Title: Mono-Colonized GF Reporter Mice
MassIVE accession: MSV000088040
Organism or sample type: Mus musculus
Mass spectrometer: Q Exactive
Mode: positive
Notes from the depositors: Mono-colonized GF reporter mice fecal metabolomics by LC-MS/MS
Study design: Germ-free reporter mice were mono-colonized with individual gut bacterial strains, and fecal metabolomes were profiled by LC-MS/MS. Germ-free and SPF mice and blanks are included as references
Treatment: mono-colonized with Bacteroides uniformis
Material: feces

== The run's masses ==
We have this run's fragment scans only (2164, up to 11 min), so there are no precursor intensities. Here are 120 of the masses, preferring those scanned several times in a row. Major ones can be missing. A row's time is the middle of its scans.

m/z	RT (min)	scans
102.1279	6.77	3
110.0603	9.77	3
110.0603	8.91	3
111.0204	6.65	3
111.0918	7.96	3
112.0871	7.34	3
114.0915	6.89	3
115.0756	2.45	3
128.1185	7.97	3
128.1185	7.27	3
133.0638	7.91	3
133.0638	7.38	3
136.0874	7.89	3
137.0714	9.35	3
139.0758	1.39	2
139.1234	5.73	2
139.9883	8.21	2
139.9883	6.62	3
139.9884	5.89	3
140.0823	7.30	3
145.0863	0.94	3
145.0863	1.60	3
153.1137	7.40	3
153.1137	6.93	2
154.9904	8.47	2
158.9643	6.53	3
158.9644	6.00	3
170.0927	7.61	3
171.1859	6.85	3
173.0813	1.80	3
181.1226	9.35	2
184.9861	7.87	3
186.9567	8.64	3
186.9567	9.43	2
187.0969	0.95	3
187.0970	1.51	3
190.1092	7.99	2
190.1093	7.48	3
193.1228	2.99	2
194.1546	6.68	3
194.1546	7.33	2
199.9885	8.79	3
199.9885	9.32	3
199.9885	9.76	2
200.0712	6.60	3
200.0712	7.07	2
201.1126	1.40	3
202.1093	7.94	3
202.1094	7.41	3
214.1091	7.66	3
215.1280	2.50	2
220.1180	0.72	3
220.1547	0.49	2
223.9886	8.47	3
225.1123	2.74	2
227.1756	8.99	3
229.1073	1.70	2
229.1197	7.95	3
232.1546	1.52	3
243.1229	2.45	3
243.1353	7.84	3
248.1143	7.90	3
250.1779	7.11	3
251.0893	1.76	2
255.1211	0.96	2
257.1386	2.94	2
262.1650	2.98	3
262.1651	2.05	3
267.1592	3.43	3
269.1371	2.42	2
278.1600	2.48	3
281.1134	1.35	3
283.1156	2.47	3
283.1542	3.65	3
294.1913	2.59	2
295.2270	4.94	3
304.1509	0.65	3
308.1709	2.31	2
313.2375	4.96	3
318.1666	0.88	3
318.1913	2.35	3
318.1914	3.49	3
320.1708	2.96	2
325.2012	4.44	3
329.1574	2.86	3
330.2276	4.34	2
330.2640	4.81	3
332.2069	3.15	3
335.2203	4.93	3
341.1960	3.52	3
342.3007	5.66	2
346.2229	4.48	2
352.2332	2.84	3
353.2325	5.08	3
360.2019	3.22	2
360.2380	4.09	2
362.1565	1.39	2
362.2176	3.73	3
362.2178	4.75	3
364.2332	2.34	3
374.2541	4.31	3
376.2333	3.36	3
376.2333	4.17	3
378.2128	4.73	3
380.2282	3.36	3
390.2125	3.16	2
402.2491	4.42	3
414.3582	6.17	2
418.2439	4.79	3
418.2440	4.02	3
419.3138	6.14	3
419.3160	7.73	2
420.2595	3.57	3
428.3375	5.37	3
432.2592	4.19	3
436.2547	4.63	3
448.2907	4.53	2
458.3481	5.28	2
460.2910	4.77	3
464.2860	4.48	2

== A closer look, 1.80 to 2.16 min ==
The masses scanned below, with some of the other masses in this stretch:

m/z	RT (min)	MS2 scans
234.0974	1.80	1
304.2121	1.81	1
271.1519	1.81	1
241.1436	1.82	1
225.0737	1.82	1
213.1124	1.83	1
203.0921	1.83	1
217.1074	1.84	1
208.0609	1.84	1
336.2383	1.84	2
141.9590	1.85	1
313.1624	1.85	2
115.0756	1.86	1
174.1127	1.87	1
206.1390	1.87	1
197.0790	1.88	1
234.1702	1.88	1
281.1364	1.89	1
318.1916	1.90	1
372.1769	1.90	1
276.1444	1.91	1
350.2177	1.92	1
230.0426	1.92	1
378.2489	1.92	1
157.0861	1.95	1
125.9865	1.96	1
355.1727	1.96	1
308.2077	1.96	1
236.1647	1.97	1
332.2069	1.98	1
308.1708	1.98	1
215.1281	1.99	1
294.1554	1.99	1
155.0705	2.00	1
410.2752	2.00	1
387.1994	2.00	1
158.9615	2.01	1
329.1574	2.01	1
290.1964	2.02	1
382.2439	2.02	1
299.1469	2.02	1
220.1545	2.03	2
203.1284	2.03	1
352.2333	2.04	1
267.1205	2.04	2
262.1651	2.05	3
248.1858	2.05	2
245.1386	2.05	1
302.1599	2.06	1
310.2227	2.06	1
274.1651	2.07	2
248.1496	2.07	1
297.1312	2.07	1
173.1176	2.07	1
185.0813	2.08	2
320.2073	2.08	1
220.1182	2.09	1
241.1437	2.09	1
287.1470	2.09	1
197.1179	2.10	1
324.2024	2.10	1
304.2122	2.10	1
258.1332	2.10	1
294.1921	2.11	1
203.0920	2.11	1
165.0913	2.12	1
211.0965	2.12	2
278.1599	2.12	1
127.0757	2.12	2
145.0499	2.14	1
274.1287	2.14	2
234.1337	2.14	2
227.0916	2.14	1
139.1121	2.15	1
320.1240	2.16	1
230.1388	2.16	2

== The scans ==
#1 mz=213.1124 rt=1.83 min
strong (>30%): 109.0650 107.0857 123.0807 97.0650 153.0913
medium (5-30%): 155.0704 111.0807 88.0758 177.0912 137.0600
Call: The ion is C11H17O4+.
Peak assignments: 97.0650: C6H9O+; 107.0857: C8H11+; 109.0650: C7H9O+; 111.0807: C7H11O+; 137.0600: C8H9O2+ loss of C3H8O2; 153.0913: C9H13O2+ loss of C2H4O2; 155.0704: C8H11O3+ loss of C3H6O; 177.0912: C11H13O2+ loss of 2 H2O

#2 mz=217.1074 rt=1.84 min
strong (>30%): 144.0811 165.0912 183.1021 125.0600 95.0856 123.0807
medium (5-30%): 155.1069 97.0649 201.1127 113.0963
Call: The ion is C10H17O5+. This ion alone may not settle the call.

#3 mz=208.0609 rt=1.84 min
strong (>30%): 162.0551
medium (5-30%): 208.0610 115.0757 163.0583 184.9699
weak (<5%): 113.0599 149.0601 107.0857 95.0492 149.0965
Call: Likely formula C10H9NO4 ([M+H]+, ion C10H10NO4+).
Peak assignments: 162.0551: C9H8NO2+ loss of CH2O2; 208.0610: C10H10NO4+ (precursor)

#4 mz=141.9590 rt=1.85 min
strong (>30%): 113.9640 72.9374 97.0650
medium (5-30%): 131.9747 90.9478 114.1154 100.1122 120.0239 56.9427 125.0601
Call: Reads as inorganic or metal-containing ion.

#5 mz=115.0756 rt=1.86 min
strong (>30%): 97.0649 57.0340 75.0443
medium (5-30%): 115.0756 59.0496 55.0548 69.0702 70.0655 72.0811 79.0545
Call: Formula only (level 4): ion C6H11O2+; adduct uncertain.
Peak assignments: 55.0548: C4H7+ loss of C2H4O2; 57.0340: C3H5O+ loss of C3H6O; 59.0496: C3H7O+ loss of C3H4O; 69.0702: C5H9+ loss of CH2O2; 75.0443: C3H7O2+ loss of C3H4; 79.0545: C6H7+ loss of 2 H2O; 97.0649: C6H9O+ loss of H2O; 115.0756: C6H11O2+ (precursor)

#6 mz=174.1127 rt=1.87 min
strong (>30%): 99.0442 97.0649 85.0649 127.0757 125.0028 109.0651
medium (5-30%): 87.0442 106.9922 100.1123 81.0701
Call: The ion is C8H16NO3+.
Peak assignments: 81.0701: C6H9+ loss of C2H7NO3; 85.0649: C5H9O+ loss of C3H7NO2; 87.0442: C4H7O2+ loss of C4H9NO; 97.0649: C6H9O+ loss of C2H7NO2; 99.0442: C5H7O2+ loss of C3H9NO; 109.0651: C7H9O+; 127.0757: C7H11O2+ loss of CH5NO

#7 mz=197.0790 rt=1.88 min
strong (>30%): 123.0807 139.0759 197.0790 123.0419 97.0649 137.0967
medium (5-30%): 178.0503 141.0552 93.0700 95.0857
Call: Best ion formula, uncertain: C8H14NaO4+. This ion alone may not settle the call.
Peak assignments: 93.0700: C7H9+; 95.0857: C7H11+; 97.0649: C6H9O+; 123.0419: C5H8NaO2+ loss of C3H6O2; 139.0759: C8H11O2+; 141.0552: C7H9O3+; 197.0790: C8H14NaO4+ (precursor)

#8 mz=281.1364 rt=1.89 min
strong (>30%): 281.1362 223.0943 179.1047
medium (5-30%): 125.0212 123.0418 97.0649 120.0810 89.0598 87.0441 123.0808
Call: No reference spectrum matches. Formula: undetermined. Small ions: 120.0810 C8H10N+, 97.0649 C6H9O+, 89.0598 C4H9O2+, 87.0441 C4H7O2+.

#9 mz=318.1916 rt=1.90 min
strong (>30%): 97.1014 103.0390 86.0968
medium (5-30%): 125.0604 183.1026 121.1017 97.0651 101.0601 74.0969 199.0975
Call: Best ion formula, uncertain: C15H28NO6+. This scan alone may not settle the call.
Peak assignments: 97.0651: C6H9O+; 97.1014: C7H13+; 101.0601: C5H9O2+; 103.0390: C4H7O3+; 125.0604: C7H9O2+; 183.1026: C10H15O3+; 199.0975: C10H15O4+

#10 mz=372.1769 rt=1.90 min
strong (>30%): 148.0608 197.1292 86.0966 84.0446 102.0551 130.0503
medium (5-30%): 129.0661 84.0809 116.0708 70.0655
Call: Likely formula C16H25N3O7 ([M+H]+, ion C16H26N3O7+). Likely class: Polypeptides.
Structure candidates, most likely first: 0.15 CC(C)CC(NC(=O)C1CCC(=O)N1)C(=O)NC(CCC(=O)O)C(=O)O as [M+H]+ (in silico); 0.10 Glu-Leu-Glu, CC(C)CC(NC(=O)C(N)CCC(=O)O)C(=O)NC(CCC(=O)O)C(=O)O as [M+H-H2O]+; 0.75 none of these
Peak assignments: 70.0655: C4H8N+; 84.0446: C4H6NO+; 84.0809: C5H10N+; 86.0966: C5H12N+; 102.0551: C4H8NO2+; 116.0708: C5H10NO2+; 129.0661: C5H9N2O2+; 130.0503: C5H8NO3+; 148.0608: C5H10NO4+; 197.1292: C10H17N2O2+

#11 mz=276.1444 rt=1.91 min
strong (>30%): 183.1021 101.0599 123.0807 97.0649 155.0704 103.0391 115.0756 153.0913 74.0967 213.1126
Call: The ion is C12H22NO6+.
Peak assignments: 97.0649: C6H9O+; 101.0599: C5H9O2+; 103.0391: C4H7O3+; 115.0756: C6H11O2+; 153.0913: C9H13O2+; 155.0704: C8H11O3+; 183.1021: C10H15O3+ loss of C2H7NO3; 213.1126: C11H17O4+ loss of CH5NO2

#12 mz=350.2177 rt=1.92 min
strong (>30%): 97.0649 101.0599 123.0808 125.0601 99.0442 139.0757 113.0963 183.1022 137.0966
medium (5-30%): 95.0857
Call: Likely formula C16H28O7 ([M+NH4]+, ion C16H32NO7+).
Peak assignments: 95.0857: C7H11+; 97.0649: C6H9O+; 99.0442: C5H7O2+; 101.0599: C5H9O2+; 113.0963: C7H13O+; 125.0601: C7H9O2+; 139.0757: C8H11O2+; 183.1022: C10H15O3+

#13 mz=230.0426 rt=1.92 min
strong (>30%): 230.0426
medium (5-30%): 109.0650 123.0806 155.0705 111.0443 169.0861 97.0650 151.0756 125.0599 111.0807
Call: Comes out with scan 3, and together they fit one molecule, C10H9NO4, as [M+H]+ there and [M+Na]+ here. The ion is then C10H9NNaO4+.

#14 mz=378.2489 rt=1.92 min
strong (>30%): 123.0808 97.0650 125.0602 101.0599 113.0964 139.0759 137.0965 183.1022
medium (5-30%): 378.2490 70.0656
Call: The ion is C18H36NO7+.
Peak assignments: 97.0650: C6H9O+; 101.0599: C5H9O2+; 113.0964: C7H13O+; 125.0602: C7H9O2+; 139.0759: C8H11O2+; 183.1022: C10H15O3+; 378.2490: C18H36NO7+ (precursor)

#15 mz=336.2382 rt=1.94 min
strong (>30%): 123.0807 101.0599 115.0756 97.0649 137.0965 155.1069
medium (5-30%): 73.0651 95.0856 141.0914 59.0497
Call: Likely formula C16H30O6 ([M+NH4]+, ion C16H34NO6+).
Peak assignments: 59.0497: C3H7O+; 73.0651: C4H9O+; 95.0856: C7H11+; 97.0649: C6H9O+; 101.0599: C5H9O2+; 115.0756: C6H11O2+; 141.0914: C8H13O2+; 155.1069: C9H15O2+

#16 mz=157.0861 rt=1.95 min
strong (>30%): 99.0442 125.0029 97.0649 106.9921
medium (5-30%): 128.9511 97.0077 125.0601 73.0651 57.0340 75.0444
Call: Best ion formula, uncertain: C8H13O3+.
Peak assignments: 57.0340: C3H5O+; 73.0651: C4H9O+ loss of C4H4O2; 75.0444: C3H7O2+ loss of C5H6O; 97.0649: C6H9O+ loss of C2H4O2; 99.0442: C5H7O2+ loss of C3H6O; 125.0601: C7H9O2+ loss of CH4O

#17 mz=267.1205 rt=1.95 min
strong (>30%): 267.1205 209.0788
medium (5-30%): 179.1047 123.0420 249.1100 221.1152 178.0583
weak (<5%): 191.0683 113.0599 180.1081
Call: Likely formula C12H20O5 ([M+Na]+, ion C12H20NaO5+).
Peak assignments: 113.0599: C6H9O2+; 123.0420: C5H8NaO2+; 179.1047: C9H16NaO2+ loss of C3H4O3; 191.0683: C9H12NaO3+ loss of C3H8O2; 209.0788: C9H14NaO4+ loss of C3H6O; 221.1152: C11H18NaO3+ loss of CH2O2; 249.1100: C12H18NaO4+ loss of H2O; 267.1205: C12H20NaO5+ (precursor)

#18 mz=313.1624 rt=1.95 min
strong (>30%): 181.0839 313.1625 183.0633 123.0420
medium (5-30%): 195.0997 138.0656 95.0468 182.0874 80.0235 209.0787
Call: Likely formula C14H26O6 ([M+Na]+, ion C14H26NaO6+).
Peak assignments: 95.0468: C4H8NaO+; 123.0420: C5H8NaO2+; 181.0839: C8H14NaO3+; 183.0633: C7H12NaO4+; 195.0997: C9H16NaO3+; 209.0787: C9H14NaO4+; 313.1625: C14H26NaO6+ (precursor)

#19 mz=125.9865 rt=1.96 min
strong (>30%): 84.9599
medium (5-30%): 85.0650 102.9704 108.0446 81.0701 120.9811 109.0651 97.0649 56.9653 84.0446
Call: Reads as calcium adduct ion (CaC3H4NO2+).

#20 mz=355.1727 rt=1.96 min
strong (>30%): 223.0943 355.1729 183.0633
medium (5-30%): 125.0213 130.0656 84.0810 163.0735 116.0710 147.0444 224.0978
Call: Elutes with scan 12, and the two masses fit one molecule, C16H28O7, as [M+NH4]+ there and [M+Na]+ here. Going by this scan only: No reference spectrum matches. Formula: undetermined. Small ions: 130.0656 C9H8N+, 116.0710 C5H10NO2+, 84.0810 C5H10N+.

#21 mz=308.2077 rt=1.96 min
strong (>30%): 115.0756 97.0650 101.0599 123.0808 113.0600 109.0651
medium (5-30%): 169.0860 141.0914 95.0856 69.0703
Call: Likely formula C14H26O6 ([M+NH4]+, ion C14H30NO6+).
Peak assignments: 69.0703: C5H9+; 95.0856: C7H11+; 97.0650: C6H9O+; 101.0599: C5H9O2+; 109.0651: C7H9O+; 113.0600: C6H9O2+; 115.0756: C6H11O2+; 141.0914: C8H13O2+; 169.0860: C9H13O3+

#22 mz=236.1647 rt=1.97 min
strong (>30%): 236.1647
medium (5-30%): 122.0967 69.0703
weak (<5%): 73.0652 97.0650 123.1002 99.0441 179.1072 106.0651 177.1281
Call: The ion is C14H22NO2+.
Structure candidates for C14H22NO2 [M]+, most likely first: 0.13 6-(2,4,6-trimethylpyridin-1-ium-1-yl)hexanoic acid, Cc1cc(C)[n+](CCCCCC(=O)O)c(C)c1; 0.06 CCc1ccc(C)[n+](CCCCCC(=O)O)c1 (in silico); 0.81 none of these
Peak assignments: 69.0703: C5H9+; 73.0652: C4H9O+; 97.0650: C6H9O+; 122.0967: C8H12N+; 236.1647: C14H22NO2+ (precursor)

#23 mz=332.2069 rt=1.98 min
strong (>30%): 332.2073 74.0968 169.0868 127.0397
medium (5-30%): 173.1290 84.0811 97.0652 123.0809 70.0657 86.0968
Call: Best ion formula, uncertain: C16H30NO6+.
Peak assignments: 70.0657: C4H8N+; 74.0968: C4H12N+; 84.0811: C5H10N+; 86.0968: C5H12N+; 97.0652: C6H9O+; 127.0397: C6H7O3+; 169.0868: C9H13O3+; 332.2073: C16H30NO6+ (precursor)

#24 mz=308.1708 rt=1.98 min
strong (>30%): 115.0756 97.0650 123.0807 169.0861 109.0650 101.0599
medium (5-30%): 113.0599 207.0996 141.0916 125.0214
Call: Best ion formula, uncertain: C13H26NO7+.
Peak assignments: 97.0650: C6H9O+; 101.0599: C5H9O2+; 109.0650: C7H9O+; 113.0599: C6H9O2+; 115.0756: C6H11O2+; 141.0916: C8H13O2+; 169.0861: C9H13O3+

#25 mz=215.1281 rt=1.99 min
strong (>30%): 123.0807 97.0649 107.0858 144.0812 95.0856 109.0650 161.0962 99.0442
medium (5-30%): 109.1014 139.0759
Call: Likely formula C11H18O4 ([M+H]+, ion C11H19O4+).
Peak assignments: 95.0856: C7H11+; 97.0649: C6H9O+; 99.0442: C5H7O2+; 107.0858: C8H11+; 109.0650: C7H9O+; 109.1014: C8H13+; 139.0759: C8H11O2+ loss of C3H8O2; 161.0962: C11H13O+ loss of 3 H2O

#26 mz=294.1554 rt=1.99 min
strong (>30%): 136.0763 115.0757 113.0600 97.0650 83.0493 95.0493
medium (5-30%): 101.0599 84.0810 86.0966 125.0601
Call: The ion is C12H24NO7+.
Peak assignments: 83.0493: C5H7O+; 95.0493: C6H7O+; 97.0650: C6H9O+; 101.0599: C5H9O2+; 113.0600: C6H9O2+; 115.0757: C6H11O2+; 125.0601: C7H9O2+

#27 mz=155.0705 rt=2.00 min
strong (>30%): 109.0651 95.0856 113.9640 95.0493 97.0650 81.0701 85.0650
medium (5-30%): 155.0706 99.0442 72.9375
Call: The ion is C8H11O3+.
Peak assignments: 81.0701: C6H9+ loss of C2H2O3; 85.0650: C5H9O+ loss of C3H2O2; 95.0493: C6H7O+ loss of C2H4O2; 97.0650: C6H9O+ loss of C2H2O2; 99.0442: C5H7O2+ loss of C3H4O; 109.0651: C7H9O+ loss of CH2O2; 155.0706: C8H11O3+ (precursor)

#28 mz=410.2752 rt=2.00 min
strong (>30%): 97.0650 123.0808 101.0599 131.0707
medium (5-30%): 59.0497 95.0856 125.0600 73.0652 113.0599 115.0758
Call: Likely formula C19H36O8 ([M+NH4]+, ion C19H40NO8+).
Peak assignments: 59.0497: C3H7O+; 73.0652: C4H9O+; 95.0856: C7H11+; 97.0650: C6H9O+; 101.0599: C5H9O2+; 113.0599: C6H9O2+; 115.0758: C6H11O2+; 125.0600: C7H9O2+; 131.0707: C6H11O3+

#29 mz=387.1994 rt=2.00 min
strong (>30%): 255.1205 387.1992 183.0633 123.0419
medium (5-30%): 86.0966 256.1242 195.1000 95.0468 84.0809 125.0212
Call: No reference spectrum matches. Formula: undetermined. Small ions: 86.0966 C5H12N+, 84.0809 C5H10N+.

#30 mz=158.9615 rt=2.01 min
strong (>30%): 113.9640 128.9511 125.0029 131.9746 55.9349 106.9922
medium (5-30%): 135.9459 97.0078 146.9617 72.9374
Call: Reads as salt cluster ion.

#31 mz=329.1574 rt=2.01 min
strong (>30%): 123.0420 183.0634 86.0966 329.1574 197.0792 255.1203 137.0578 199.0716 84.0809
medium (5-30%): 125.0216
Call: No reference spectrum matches. Formula: undetermined. Small ions: 86.0966 C5H12N+, 84.0809 C5H10N+.

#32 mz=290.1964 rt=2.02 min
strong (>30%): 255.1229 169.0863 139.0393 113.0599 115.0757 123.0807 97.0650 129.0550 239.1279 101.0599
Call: Likely formula C14H24O5 ([M+NH4]+, ion C14H28NO5+).
Peak assignments: 97.0650: C6H9O+; 101.0599: C5H9O2+; 113.0599: C6H9O2+; 115.0757: C6H11O2+; 129.0550: C6H9O3+; 139.0393: C7H7O3+

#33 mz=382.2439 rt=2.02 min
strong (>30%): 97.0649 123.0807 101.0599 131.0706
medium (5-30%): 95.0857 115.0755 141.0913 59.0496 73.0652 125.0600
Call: Likely formula C17H32O8 ([M+NH4]+, ion C17H36NO8+).
Peak assignments: 59.0496: C3H7O+; 73.0652: C4H9O+; 95.0857: C7H11+; 97.0649: C6H9O+; 101.0599: C5H9O2+; 115.0755: C6H11O2+; 125.0600: C7H9O2+; 131.0706: C6H11O3+; 141.0913: C8H13O2+

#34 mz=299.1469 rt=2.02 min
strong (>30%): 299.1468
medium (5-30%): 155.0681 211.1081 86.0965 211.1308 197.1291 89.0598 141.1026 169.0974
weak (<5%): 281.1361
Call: Best formula C11H18N6O4 as [M+H]+; not identified further.
Peak assignments: 86.0965: C5H12N+; 89.0598: C4H9O2+; 141.1026: C7H13N2O+; 169.0974: C8H13N2O2+; 211.1308: C8H15N6O+ loss of C3H4O3; 281.1361: C11H17N6O3+ loss of H2O; 299.1468: C11H19N6O4+ (precursor)

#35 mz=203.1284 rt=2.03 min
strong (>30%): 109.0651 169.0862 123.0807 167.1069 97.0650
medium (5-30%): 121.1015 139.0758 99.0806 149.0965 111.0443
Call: Likely formula C10H18O4 ([M+H]+, ion C10H19O4+).
Peak assignments: 97.0650: C6H9O+; 99.0806: C6H11O+; 109.0651: C7H9O+; 111.0443: C6H7O2+; 139.0758: C8H11O2+; 149.0965: C10H13O+ loss of 3 H2O; 167.1069: C10H15O2+ loss of 2 H2O; 169.0862: C9H13O3+

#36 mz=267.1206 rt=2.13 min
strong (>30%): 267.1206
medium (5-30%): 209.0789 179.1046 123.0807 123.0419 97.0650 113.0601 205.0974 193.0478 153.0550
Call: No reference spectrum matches. Formula: undetermined. Small ions: 113.0601 C6H9O2+, 97.0650 C6H9O+.

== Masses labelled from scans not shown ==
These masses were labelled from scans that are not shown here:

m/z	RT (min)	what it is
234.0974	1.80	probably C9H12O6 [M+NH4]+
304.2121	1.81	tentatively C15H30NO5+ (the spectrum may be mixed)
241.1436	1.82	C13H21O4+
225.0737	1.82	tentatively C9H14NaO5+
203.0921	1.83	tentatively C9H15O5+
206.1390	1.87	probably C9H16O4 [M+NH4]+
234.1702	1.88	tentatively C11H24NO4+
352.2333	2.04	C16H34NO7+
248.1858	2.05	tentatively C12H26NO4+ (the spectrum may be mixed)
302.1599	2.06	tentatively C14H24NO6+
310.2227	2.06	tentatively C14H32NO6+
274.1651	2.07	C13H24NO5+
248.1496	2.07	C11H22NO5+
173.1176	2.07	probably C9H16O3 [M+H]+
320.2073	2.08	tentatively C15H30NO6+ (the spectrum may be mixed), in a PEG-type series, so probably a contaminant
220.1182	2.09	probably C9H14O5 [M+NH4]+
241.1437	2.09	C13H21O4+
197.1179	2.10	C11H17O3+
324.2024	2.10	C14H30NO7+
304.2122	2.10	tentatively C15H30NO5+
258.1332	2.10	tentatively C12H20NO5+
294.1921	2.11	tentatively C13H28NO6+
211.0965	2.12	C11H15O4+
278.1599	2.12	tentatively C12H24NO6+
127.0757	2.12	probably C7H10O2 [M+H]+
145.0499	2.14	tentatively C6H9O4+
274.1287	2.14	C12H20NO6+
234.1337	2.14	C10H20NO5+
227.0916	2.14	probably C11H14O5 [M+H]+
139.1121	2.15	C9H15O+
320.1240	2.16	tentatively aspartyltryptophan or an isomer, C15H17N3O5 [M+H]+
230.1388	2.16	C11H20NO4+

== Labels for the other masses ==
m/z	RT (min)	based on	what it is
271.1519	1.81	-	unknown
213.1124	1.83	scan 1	C11H17O4+
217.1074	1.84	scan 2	probably C10H17O5+
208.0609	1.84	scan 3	probably C10H9NO4 [M+H]+
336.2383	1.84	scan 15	probably C16H30O6 [M+NH4]+
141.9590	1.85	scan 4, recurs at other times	probably an inorganic or metal-containing ion (perhaps background, or a peak's tail)
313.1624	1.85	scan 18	probably C14H26O6 [M+Na]+
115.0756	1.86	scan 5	C6H11O2+
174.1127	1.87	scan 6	C8H16NO3+
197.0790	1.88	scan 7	tentatively C8H14NaO4+
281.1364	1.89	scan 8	unknown
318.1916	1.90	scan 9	tentatively C15H28NO6+
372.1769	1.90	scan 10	probably C16H25N3O7 [M+H]+
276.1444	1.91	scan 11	C12H22NO6+
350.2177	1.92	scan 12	probably C16H28O7 [M+NH4]+
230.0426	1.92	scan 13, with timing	probably [M+Na]+ of the molecule that gives 208.0609 (C10H9NO4)
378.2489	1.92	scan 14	C18H36NO7+
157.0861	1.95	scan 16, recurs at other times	tentatively C8H13O3+ (perhaps background, or a peak's tail)
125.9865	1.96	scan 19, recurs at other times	probably a calcium adduct ion (perhaps background, or a peak's tail)
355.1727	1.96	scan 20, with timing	probably [M+Na]+ of the molecule that gives 350.2177 (C16H28O7)
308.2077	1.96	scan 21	probably C14H26O6 [M+NH4]+
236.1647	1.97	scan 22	C14H22NO2+
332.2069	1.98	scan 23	tentatively C16H30NO6+
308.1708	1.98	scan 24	tentatively C13H26NO7+
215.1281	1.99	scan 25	probably C11H18O4 [M+H]+
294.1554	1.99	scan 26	C12H24NO7+
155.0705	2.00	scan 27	C8H11O3+
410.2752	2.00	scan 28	probably C19H36O8 [M+NH4]+
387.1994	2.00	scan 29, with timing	probably [M+Na]+ of the molecule that gives 382.2439 (C17H32O8)
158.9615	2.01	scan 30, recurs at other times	probably a salt cluster ion (perhaps background, or a peak's tail)
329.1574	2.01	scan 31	unknown
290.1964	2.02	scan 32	probably C14H24O5 [M+NH4]+, in a PEG-type series, so probably a contaminant
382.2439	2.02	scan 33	probably C17H32O8 [M+NH4]+
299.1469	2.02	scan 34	probably C11H18N6O4 [M+H]+
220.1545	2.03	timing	probably [M+NH4]+ of the molecule that gives 203.1284 (C10H18O4)
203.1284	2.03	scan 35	probably C10H18O4 [M+H]+
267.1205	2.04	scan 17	probably C12H20O5 [M+Na]+
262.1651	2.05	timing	probably [M+NH4]+ of the molecule that gives 267.1205 (C12H20O5)
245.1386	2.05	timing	probably [M+H]+ of the molecule that gives 267.1205 (C12H20O5)
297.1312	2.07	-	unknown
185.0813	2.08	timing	probably [M+H-H2O]+ of the molecule that gives 220.1182 (C9H14O5)
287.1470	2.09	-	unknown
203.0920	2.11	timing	probably [M+H]+ of the molecule that gives 220.1182 (C9H14O5)
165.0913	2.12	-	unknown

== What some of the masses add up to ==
- At 1.84 min, 2 masses probably come from one molecule, C10H9NO4: 208.0609 [M+H]+ and 230.0426 [M+Na]+.
- At 1.92 min, 2 masses probably come from one molecule, C16H28O7: 350.2177 [M+NH4]+ and 355.1727 [M+Na]+.
- At 2.02 min, 2 masses probably come from one molecule, C17H32O8: 382.2439 [M+NH4]+ and 387.1994 [M+Na]+.
- At 2.03 min, 2 masses probably come from one molecule, C10H18O4: 203.1284 [M+H]+ and 220.1545 [M+NH4]+.
- At 2.04 min, 3 masses probably come from one molecule, C12H20O5: 267.1205 [M+Na]+, 245.1386 [M+H]+ and 262.1651 [M+NH4]+.
- At 2.09 min, 3 masses probably come from one molecule, C9H14O5: 220.1182 [M+NH4]+, 203.0920 [M+H]+ and 185.0813 [M+H-H2O]+.